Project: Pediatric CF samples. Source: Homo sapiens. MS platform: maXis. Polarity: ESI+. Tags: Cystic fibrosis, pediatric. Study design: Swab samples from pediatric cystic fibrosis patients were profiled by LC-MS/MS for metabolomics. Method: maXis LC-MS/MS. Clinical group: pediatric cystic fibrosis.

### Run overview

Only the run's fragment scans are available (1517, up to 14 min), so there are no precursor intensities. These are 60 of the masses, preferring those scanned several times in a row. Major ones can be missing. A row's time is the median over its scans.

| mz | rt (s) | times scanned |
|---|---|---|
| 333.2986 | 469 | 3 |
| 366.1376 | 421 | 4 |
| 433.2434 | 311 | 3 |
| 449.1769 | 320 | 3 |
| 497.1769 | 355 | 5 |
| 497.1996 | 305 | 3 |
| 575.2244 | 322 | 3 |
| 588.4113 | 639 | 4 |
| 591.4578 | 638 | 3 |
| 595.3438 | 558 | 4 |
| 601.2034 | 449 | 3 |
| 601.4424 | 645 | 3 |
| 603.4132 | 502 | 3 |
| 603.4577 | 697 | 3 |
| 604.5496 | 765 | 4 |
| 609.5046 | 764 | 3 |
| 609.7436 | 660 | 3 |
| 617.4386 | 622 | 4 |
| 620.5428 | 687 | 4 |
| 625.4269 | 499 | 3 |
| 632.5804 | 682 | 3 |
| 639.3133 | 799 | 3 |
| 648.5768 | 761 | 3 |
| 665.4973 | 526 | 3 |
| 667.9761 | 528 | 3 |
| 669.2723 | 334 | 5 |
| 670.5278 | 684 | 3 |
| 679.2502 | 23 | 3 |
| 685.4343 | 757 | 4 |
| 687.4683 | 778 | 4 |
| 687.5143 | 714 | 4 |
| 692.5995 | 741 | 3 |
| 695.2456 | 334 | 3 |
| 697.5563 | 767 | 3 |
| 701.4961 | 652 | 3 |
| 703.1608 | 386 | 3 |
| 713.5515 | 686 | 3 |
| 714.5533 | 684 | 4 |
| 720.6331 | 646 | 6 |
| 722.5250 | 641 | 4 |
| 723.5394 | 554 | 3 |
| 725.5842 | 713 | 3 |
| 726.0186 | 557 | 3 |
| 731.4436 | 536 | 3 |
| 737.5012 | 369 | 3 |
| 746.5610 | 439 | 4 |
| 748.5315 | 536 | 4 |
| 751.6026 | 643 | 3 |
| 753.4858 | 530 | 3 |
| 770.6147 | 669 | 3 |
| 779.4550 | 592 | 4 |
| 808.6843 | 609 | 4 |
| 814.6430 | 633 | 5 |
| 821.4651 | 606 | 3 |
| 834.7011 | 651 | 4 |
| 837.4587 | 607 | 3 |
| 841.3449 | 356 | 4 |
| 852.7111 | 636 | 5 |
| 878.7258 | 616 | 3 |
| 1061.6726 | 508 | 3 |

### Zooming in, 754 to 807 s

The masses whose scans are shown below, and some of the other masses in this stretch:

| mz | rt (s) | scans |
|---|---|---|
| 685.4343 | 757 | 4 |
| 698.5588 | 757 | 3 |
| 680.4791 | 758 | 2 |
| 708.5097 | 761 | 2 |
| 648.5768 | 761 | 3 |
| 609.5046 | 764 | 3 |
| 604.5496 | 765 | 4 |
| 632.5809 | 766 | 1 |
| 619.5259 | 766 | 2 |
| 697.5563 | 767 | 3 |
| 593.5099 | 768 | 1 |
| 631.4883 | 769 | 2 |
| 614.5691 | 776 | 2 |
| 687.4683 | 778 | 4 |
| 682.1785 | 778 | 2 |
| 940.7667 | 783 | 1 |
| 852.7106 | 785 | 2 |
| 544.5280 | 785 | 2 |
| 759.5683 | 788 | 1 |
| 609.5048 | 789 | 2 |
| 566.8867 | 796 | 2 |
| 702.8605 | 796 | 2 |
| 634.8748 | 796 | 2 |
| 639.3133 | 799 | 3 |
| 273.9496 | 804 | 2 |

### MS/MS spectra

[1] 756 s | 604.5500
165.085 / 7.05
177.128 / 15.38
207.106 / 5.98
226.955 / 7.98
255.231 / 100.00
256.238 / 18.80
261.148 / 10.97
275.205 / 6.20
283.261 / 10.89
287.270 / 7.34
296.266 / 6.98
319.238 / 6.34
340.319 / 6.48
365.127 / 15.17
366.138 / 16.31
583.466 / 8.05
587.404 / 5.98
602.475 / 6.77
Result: Tentative formulas, best first: C35H74NO6+ 0.26. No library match.

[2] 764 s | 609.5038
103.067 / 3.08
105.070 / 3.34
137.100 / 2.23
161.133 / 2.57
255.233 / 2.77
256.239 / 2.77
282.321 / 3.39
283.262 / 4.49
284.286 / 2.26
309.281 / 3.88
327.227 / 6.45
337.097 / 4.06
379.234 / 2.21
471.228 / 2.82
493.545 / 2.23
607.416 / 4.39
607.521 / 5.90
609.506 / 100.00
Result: Tentative composition C37H69O6+. This scan alone may not settle the call.

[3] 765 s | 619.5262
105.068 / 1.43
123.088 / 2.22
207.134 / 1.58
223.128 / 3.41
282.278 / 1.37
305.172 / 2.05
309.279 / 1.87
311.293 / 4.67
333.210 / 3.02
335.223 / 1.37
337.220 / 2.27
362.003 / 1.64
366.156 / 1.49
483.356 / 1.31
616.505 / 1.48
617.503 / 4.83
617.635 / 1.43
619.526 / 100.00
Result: Tentative composition C39H71O5+. This scan alone may not settle the call.

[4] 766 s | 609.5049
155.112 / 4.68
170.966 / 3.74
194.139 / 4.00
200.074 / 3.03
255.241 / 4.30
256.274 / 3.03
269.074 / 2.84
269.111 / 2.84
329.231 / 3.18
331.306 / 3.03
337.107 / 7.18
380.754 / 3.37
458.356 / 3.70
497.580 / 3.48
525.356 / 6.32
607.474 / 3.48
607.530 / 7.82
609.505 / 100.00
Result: Tentative composition C37H69O6+. This scan alone may not settle the call.

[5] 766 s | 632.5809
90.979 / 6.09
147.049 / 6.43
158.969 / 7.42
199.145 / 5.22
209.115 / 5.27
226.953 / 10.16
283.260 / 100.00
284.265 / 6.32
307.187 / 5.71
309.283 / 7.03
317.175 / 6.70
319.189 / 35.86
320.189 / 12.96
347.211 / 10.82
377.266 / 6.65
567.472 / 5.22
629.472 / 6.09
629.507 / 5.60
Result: Tentative composition C37H78NO6+. Another ion of the same compound would help confirm this.

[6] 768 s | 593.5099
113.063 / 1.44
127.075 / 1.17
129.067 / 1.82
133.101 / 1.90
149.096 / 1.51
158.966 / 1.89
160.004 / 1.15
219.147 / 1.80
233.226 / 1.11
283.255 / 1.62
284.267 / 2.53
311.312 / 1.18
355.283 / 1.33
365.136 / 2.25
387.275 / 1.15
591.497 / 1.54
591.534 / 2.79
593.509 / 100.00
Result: Tentative composition C35H70NaO5+. Another ion of the same compound would help confirm this.

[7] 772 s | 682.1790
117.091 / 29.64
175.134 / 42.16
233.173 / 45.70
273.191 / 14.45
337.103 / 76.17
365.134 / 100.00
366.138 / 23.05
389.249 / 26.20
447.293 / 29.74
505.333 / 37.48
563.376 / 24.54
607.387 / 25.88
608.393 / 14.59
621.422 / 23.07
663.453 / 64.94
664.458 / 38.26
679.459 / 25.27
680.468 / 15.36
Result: Low-mass fragments fit 117.091 C6H13O2+. No formula scored well. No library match.

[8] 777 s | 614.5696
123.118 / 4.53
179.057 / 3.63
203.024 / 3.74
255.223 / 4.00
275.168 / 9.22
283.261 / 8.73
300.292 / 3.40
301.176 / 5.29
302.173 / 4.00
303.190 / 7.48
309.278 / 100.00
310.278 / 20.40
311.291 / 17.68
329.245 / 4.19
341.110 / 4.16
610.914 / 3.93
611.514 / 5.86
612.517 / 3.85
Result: Likely formula C37H72O5 ([M+NH4]+, ion C37H76NO5+).
Assigned peaks: 309.278: C20H37O2+

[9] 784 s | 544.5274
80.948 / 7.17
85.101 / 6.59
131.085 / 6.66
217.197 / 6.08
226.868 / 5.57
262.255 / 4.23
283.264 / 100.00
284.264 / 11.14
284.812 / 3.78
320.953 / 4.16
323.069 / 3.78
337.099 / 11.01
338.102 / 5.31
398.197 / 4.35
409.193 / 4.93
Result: Low-mass fragments fit 131.085 C10H11+, 85.101 C6H13+. No formula scored well. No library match.

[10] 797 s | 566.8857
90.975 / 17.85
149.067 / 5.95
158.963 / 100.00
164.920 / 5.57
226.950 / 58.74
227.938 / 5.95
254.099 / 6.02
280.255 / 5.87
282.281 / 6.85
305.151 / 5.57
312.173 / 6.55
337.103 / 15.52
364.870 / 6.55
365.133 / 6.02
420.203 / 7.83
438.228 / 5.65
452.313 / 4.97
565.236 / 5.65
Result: Reads as salt cluster ion.

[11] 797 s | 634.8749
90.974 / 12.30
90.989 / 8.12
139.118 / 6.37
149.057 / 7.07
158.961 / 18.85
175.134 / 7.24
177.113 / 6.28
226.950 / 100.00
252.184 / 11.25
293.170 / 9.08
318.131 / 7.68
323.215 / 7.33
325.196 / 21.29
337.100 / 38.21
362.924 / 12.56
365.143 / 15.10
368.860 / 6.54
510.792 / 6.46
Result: Reads as salt cluster ion. This scan alone may not settle the call.

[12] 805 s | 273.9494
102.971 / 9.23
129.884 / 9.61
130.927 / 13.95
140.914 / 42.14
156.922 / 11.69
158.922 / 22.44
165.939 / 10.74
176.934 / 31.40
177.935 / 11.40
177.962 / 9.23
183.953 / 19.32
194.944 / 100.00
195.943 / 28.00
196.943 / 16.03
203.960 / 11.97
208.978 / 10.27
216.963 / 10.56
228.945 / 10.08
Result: Tentative composition C7H5N3O3PS2+.

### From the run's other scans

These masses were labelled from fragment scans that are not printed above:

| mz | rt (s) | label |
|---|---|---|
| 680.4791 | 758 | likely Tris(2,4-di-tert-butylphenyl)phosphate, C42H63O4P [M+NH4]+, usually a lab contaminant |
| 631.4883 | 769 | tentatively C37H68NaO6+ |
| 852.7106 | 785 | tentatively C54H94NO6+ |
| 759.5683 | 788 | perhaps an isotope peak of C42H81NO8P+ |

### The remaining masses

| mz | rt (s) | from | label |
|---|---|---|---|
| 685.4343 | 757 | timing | probably [M+Na]+ of the molecule that gives 680.4791 (likely Tris(2,4-di-tert-butylphenyl)phosphate), usually a lab contaminant |
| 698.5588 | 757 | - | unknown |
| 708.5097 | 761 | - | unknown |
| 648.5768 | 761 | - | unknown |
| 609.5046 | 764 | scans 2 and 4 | tentatively C37H69O6+ |
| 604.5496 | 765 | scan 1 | unknown |
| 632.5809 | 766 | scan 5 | tentatively C37H78NO6+ |
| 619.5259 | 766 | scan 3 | tentatively C39H71O5+ |
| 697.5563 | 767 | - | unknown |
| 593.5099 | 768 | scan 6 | tentatively C35H70NaO5+ |
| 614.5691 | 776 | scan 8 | probably C37H72O5 [M+NH4]+ |
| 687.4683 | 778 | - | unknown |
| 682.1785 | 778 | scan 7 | unknown |
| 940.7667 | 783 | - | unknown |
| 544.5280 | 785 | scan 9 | unknown |
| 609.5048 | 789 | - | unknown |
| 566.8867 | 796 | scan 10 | probably a salt cluster ion |
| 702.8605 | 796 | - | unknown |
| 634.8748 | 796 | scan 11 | probably a salt cluster ion |
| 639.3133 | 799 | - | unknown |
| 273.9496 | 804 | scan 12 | tentatively C7H5N3O3PS2+ |

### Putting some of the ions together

- At 758 s, 2 masses probably come from one molecule, likely Tris(2,4-di-tert-butylphenyl)phosphate (C42H63O4P), usually a lab contaminant: 680.4791 [M+NH4]+ and 685.4343 [M+Na]+.